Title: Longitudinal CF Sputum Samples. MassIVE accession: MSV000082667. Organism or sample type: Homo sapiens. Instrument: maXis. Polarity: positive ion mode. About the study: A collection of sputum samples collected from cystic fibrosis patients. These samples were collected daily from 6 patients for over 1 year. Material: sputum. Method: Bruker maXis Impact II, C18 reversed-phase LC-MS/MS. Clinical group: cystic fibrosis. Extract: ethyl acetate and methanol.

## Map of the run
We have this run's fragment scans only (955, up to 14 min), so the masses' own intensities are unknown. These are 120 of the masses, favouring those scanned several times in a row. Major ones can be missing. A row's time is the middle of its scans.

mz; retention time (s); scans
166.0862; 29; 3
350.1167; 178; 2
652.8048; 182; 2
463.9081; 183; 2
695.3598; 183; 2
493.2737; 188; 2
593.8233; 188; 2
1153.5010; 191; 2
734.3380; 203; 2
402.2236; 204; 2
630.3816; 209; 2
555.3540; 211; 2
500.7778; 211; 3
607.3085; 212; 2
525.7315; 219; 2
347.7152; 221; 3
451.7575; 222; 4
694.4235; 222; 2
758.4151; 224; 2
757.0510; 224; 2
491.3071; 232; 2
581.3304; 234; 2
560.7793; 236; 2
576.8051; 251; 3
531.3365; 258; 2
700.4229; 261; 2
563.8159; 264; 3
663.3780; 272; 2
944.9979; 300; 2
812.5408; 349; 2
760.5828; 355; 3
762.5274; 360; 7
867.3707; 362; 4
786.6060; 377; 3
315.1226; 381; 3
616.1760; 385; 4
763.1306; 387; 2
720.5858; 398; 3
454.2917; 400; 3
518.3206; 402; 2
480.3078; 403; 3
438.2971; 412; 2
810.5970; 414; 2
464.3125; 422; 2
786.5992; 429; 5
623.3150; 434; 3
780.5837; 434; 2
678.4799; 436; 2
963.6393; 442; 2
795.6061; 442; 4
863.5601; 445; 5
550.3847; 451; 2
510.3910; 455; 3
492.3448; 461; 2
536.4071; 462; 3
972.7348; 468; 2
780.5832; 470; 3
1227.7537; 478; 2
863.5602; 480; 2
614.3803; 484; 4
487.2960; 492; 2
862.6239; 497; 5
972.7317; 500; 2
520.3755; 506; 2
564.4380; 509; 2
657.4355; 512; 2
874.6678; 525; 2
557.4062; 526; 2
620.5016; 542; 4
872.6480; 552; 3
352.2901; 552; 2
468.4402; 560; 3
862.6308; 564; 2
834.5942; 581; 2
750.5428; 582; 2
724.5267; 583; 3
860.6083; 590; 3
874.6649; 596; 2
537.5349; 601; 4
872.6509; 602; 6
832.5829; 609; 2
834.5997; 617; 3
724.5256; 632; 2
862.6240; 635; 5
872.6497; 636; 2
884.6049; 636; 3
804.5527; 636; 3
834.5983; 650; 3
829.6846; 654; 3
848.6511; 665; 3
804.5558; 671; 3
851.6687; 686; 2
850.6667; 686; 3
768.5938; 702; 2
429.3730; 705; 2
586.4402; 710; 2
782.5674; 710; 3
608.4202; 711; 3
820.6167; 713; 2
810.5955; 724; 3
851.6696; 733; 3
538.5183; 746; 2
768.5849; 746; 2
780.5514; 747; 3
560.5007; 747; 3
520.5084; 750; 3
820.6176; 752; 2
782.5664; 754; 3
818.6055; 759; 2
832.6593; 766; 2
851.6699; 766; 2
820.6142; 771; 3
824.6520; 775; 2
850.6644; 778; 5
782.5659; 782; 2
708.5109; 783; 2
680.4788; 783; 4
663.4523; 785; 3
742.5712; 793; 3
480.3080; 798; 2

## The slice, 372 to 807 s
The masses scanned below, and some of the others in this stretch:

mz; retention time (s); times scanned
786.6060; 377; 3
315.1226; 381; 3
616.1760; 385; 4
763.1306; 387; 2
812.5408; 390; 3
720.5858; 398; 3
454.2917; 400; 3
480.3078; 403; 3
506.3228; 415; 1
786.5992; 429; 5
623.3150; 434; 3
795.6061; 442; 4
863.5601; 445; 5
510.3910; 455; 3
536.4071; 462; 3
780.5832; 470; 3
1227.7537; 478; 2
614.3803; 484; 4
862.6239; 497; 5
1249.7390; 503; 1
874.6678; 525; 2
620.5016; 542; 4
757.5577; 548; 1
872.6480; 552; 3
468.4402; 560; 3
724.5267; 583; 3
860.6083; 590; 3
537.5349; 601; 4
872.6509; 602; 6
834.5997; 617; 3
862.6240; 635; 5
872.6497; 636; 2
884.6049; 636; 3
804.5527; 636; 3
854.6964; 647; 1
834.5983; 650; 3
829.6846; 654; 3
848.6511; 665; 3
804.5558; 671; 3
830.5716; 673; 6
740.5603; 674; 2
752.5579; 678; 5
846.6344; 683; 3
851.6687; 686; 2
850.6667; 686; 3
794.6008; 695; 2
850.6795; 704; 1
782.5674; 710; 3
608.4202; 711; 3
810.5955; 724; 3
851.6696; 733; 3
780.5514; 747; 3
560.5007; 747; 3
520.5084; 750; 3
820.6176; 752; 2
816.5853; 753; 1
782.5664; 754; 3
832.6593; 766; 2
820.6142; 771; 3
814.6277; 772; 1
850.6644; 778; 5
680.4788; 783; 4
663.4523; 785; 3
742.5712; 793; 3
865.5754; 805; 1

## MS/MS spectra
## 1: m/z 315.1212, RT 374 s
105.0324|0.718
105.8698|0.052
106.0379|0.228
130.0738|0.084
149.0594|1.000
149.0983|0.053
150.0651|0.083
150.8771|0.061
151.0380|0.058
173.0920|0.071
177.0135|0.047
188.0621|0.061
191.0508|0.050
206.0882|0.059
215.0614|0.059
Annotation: Fragment formulas: 151.0380 C8H7O3+, 149.0594 C9H9O2+, 105.0324 C7H5O+. [M+H]+ of C18H18O5, probably Diethylene glycol dibenzoate, O=C(OCCOCCOC(=O)c1ccccc1)c1ccccc1. Estimated probability 0.71. Likely class: Benzene and substituted derivatives.
Candidates for C18H18O5 [M+H]+, with the chance of each: Diethylene glycol dibenzoate, O=C(OCCOCCOC(=O)c1ccccc1)c1ccccc1 71%; other 29%

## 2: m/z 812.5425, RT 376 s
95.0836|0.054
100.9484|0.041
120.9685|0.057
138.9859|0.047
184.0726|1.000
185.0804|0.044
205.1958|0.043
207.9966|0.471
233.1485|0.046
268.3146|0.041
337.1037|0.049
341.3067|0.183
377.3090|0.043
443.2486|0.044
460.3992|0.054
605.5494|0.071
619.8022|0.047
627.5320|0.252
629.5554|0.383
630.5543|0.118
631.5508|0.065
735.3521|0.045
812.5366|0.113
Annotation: Tentatively the lipid PS 38:4 (C44H78NO10P, [M+H]+). Estimated probability 0.53.

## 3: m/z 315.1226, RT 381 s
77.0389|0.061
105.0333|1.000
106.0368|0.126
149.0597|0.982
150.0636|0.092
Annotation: Assigned product ions: 149.0597 C9H9O2+, 105.0333 C7H5O+, 77.0389 C6H5+. [M+H]+ of C18H18O5, probably Diethylene glycol dibenzoate, O=C(OCCOCCOC(=O)c1ccccc1)c1ccccc1. Estimated probability 0.82.
Candidates for C18H18O5 [M+H]+, with the chance of each: Diethylene glycol dibenzoate, O=C(OCCOCCOC(=O)c1ccccc1)c1ccccc1 82%; other 18%

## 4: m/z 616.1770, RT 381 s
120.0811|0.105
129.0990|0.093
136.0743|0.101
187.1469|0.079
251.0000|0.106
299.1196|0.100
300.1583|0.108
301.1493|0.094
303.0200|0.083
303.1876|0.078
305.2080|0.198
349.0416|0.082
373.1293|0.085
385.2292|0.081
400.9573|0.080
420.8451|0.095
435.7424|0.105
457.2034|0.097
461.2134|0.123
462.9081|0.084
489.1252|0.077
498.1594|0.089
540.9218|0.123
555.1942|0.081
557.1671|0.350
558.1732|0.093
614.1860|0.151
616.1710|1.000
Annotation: Low-mass fragments fit 120.0811 C8H10N+. Commonly read as 120.0811 (phenylalanine immonium), though other structures fit.

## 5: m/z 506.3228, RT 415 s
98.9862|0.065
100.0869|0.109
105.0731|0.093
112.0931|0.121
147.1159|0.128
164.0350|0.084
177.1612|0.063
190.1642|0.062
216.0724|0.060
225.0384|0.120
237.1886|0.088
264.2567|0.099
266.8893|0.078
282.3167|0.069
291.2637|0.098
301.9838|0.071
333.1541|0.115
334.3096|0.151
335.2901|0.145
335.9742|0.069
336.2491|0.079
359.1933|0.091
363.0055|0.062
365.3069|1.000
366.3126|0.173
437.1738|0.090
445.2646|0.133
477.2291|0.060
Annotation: Fragments: 334.3096 C22H40NO+, 147.1159 C11H15+. lysophosphatidylethanolamine; LPE 20:2; C25H48NO7P; [M+H]+.

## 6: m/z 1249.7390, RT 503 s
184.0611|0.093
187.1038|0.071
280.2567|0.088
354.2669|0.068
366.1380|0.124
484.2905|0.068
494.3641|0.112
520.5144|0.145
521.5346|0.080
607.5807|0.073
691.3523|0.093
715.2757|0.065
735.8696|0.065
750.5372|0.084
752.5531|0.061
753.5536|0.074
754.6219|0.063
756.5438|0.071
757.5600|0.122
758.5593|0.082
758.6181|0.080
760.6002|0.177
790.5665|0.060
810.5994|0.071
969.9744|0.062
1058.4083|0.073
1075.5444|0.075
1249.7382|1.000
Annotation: Ion formula probably C60H110N2NaO23+. Another ion of the same compound would help confirm this. Estimated probability 0.72.

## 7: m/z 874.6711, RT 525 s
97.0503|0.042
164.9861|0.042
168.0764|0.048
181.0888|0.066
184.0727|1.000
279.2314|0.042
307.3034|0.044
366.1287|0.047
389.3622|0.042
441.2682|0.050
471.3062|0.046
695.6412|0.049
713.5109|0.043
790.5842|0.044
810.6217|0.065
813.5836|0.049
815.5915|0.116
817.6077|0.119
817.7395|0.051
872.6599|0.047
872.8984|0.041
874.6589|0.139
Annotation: Tentatively the lipid PC O-44:7 (C52H92NO7P, [M+H]+). This scan alone may not settle the call. Estimated probability 0.69.

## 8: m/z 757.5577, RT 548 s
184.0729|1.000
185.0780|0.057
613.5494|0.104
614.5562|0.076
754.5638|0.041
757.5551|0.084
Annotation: Tentatively the lipid PC 34:3 (C42H78NO8P, [M+H]+). What was isolated is the M+1 isotope of that ion. Estimated probability 0.57.

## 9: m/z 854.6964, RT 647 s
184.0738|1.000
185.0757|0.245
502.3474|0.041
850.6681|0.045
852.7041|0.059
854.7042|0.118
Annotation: Lipid: PC O-42:3 (C50H96NO7P, [M+H]+).

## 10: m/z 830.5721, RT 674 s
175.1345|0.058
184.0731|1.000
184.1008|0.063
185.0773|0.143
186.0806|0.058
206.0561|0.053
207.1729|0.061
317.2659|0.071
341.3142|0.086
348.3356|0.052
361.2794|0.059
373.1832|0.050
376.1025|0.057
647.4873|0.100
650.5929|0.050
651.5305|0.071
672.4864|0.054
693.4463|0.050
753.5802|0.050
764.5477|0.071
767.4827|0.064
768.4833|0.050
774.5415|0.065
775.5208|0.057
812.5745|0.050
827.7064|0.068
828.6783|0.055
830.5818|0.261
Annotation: Peaks explained: 774.5415 C45H77NO7P+, 207.1729 C14H23O+, 206.0561 C7H13NO4P+. Level 3: PC 40:8 | C48H80NO8P | [M+H]+.

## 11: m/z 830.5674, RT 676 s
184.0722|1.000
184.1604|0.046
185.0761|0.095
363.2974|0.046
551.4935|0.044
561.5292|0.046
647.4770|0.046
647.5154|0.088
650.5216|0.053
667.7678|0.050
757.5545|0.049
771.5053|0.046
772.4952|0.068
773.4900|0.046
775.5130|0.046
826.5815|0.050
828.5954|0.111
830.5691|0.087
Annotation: Fragments: 757.5545 C46H78O6P+, 647.4770 C39H68O5P+. Ion C48H81NO8P+, likely [M+H]+ of C48H80NO8P; structure open. Estimated probability 0.83.

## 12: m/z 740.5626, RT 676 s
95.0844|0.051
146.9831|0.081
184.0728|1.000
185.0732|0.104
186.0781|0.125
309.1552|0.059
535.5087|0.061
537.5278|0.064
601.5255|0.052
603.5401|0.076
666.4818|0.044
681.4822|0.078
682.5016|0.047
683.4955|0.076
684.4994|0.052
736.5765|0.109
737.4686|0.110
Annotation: Tentatively the lipid PC O-34:4 (C42H78NO7P, [M+H]+). This scan alone may not settle the call. Estimated probability 0.61.

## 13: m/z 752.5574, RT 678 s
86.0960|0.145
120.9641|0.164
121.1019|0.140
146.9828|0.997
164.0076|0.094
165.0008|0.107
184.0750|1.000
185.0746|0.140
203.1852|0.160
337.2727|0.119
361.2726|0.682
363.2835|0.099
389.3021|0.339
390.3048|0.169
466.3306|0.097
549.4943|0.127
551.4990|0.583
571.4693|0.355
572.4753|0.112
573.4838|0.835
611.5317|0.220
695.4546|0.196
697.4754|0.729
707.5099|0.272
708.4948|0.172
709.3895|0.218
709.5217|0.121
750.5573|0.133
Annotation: Ion formula probably C43H79NO7P+. This scan alone may not settle the call. Estimated probability 0.81.

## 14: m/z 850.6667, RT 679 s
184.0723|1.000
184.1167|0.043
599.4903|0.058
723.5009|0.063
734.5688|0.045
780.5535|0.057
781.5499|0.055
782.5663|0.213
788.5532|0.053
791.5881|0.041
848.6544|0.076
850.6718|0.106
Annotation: Likely the lipid PC O-42:5 (C50H92NO7P, [M+H]+). Estimated probability 0.75.

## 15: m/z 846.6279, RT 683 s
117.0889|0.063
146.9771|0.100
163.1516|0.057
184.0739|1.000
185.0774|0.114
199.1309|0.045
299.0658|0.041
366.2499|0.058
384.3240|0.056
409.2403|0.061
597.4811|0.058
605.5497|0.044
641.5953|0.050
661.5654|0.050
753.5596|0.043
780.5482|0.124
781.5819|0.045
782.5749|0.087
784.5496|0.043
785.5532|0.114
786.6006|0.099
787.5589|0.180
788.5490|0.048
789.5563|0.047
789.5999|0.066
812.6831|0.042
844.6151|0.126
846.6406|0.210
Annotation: Ion formula probably C48H90NNaO7P+. Another ion of the same compound would help confirm this. Estimated probability 0.66.

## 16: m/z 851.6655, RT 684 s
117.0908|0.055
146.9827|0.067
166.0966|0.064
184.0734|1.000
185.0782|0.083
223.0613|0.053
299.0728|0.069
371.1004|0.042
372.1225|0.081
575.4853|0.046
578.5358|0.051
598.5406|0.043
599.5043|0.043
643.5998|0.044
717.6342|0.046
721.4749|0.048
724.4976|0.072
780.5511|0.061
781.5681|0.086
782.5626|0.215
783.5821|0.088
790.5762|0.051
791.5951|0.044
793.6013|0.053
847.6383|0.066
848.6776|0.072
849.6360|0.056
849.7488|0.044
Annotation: Tentatively the lipid PC O-42:5 (C50H92NO7P, [M+H]+). What was isolated is the M+1 isotope of that ion. Estimated probability 0.56.

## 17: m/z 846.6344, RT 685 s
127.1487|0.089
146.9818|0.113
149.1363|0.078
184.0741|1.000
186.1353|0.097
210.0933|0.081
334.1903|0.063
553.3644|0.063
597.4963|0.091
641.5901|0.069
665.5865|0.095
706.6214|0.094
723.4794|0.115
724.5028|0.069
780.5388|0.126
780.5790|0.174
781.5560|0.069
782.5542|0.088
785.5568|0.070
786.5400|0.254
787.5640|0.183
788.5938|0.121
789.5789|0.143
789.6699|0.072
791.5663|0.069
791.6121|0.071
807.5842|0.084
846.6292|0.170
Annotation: Neutral losses: C3H9N to 787.5640. Peaks explained: 789.5789 C47H82O7P+, 788.5938 C47H83NO6P+, 787.5640 C47H80O7P+, 127.1487 C9H19+. Tentatively the lipid PC O-42:7 (C50H88NO7P, [M+H]+). Estimated probability 0.58.

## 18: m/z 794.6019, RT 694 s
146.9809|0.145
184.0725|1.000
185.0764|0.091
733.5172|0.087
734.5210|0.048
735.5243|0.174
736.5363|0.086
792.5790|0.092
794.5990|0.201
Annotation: Ion C46H85NO7P+, likely [M+H]+ of C46H84NO7P; structure open. This scan alone may not settle the call. Estimated probability 0.87.

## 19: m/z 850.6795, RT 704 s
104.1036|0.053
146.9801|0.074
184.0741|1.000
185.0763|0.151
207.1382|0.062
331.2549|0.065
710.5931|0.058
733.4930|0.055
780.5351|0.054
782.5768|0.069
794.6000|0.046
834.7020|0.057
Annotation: Fragments: 710.5931 C41H81N3O4P+, 207.1382 C13H19O2+. Ion formula probably C49H93N3O6P+.

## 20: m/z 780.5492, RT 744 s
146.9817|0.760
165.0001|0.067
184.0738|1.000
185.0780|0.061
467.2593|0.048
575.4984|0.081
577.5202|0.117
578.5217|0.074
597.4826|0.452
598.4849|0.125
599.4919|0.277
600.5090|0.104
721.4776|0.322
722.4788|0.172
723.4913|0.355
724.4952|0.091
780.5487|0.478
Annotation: Peaks explained: 723.4913 C39H73NaO8P+, 146.9817 C2H5NaO4P+. Composition C42H80NNaO8P+; not identified further. Estimated probability 0.98. Likely class: Glycerophospholipids.

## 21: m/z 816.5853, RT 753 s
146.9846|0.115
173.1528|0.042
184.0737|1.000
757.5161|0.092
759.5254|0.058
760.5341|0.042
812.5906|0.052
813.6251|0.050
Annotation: Composition C46H84NNaO7P+; not identified further. Estimated probability 0.96. Likely class: Glycerophospholipids. Another ion of the same compound would help confirm this.

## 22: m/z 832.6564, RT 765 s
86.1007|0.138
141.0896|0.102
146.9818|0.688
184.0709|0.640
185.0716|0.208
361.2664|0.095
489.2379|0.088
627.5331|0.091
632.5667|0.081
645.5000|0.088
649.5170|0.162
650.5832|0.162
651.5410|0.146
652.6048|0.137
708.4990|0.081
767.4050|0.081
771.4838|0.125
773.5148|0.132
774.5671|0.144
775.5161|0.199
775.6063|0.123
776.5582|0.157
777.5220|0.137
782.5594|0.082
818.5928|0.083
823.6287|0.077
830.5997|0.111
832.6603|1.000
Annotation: Ion formula probably C50H91NO6P+. Much of the strong signal is not assigned to this ion.

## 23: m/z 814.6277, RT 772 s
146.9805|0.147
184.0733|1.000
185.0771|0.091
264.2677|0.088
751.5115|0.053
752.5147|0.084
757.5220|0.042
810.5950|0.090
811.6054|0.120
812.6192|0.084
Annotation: Ion C46H89NO8P+, likely [M+H]+ of C46H88NO8P; structure open. Estimated probability 0.93.

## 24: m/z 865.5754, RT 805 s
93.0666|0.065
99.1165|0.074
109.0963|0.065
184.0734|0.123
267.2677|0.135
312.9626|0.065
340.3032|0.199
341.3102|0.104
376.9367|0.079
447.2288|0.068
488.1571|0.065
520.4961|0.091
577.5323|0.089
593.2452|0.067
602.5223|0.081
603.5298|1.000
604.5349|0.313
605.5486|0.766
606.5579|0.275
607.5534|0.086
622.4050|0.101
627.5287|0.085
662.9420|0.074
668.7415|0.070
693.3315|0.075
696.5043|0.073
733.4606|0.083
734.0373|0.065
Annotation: Fragment formulas: 733.4606 C38H70O11P+, 605.5486 C39H73O4+, 577.5323 C34H74O4P+, 267.2677 C18H35O+, 99.1165 C7H15+. Ion formula probably C45H86O13P+.

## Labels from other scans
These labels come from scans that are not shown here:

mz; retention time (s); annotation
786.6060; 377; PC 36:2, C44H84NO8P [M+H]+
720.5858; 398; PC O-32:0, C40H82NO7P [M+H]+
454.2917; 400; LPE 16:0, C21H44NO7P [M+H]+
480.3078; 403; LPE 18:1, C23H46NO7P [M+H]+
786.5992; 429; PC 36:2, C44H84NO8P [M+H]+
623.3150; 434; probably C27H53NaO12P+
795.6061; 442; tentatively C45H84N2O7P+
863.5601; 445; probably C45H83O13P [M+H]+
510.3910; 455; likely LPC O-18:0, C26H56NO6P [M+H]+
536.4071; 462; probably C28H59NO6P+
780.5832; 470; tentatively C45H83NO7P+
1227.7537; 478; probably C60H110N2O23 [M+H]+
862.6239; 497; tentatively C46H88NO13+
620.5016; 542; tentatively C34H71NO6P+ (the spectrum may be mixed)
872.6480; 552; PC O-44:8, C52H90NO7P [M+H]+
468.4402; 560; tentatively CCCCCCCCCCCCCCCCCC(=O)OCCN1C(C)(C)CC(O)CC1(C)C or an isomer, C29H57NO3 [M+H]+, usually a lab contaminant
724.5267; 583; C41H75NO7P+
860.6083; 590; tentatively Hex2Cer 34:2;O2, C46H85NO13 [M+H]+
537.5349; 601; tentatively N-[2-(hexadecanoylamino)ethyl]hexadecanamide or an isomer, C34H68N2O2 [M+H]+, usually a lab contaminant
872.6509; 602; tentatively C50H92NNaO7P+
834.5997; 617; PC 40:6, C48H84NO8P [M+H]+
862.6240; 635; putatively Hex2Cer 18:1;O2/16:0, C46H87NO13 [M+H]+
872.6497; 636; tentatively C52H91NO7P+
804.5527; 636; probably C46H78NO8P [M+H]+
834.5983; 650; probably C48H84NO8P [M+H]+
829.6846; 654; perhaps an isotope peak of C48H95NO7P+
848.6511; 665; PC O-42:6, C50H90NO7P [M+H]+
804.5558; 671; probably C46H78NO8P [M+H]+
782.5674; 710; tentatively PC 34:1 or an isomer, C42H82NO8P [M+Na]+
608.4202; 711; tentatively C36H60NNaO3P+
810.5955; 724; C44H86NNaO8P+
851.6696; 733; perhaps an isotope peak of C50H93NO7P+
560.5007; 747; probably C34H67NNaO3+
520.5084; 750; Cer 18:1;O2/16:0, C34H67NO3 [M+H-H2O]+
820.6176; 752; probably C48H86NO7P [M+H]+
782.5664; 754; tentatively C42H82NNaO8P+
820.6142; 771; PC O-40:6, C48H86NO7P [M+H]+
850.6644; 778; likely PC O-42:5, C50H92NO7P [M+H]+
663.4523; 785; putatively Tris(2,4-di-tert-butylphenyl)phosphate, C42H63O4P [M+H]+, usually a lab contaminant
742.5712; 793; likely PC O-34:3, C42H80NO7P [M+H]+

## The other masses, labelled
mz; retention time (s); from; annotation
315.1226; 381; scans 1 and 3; likely Diethylene glycol dibenzoate, C18H18O5 [M+H]+, usually a lab contaminant
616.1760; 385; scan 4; unassigned
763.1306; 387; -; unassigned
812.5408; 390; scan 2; tentatively PS 38:4, C44H78NO10P [M+H]+
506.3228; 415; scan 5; LPE 20:2, C25H48NO7P [M+H]+
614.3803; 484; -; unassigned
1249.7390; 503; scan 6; tentatively C60H110N2NaO23+
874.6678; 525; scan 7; tentatively PC O-44:7, C52H92NO7P [M+H]+
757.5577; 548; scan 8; perhaps an isotope peak of C42H79NO8P+
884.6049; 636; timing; probably [M+Na]+ of the molecule that gives 862.6240 (putatively Hex2Cer 18:1;O2/16:0)
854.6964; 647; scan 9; PC O-42:3, C50H96NO7P [M+H]+
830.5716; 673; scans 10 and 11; PC 40:8, C48H80NO8P [M+H]+
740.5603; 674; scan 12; tentatively PC O-34:4, C42H78NO7P [M+H]+
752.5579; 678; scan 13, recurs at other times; tentatively C43H79NO7P+ (perhaps background, or a peak's tail)
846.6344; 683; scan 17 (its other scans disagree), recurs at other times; tentatively PC O-42:7, C50H88NO7P [M+H]+ (perhaps background, or a peak's tail)
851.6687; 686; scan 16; perhaps an isotope peak of C50H93NO7P+
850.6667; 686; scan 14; likely PC O-42:5, C50H92NO7P [M+H]+
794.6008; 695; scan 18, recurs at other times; probably C46H84NO7P [M+H]+ (perhaps background, or a peak's tail)
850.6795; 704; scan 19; tentatively C49H93N3O6P+
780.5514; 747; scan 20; C42H80NNaO8P+
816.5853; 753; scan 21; probably C46H84NNaO7P+
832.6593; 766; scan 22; tentatively C50H91NO6P+ (the spectrum may be mixed)
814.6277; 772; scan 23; probably C46H88NO8P [M+H]+
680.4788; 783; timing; probably [M+NH4]+ of the molecule that gives 663.4523 (putatively Tris(2,4-di-tert-butylphenyl)phosphate), usually a lab contaminant
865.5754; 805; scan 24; tentatively C45H86O13P+

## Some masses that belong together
- At 635 s, 2 masses probably come from one molecule, putatively Hex2Cer 18:1;O2/16:0 (C46H87NO13): 862.6240 [M+H]+ and 884.6049 [M+Na]+.
- At 785 s, 2 masses probably come from one molecule, putatively Tris(2,4-di-tert-butylphenyl)phosphate (C42H63O4P), usually a lab contaminant: 663.4523 [M+H]+ and 680.4788 [M+NH4]+.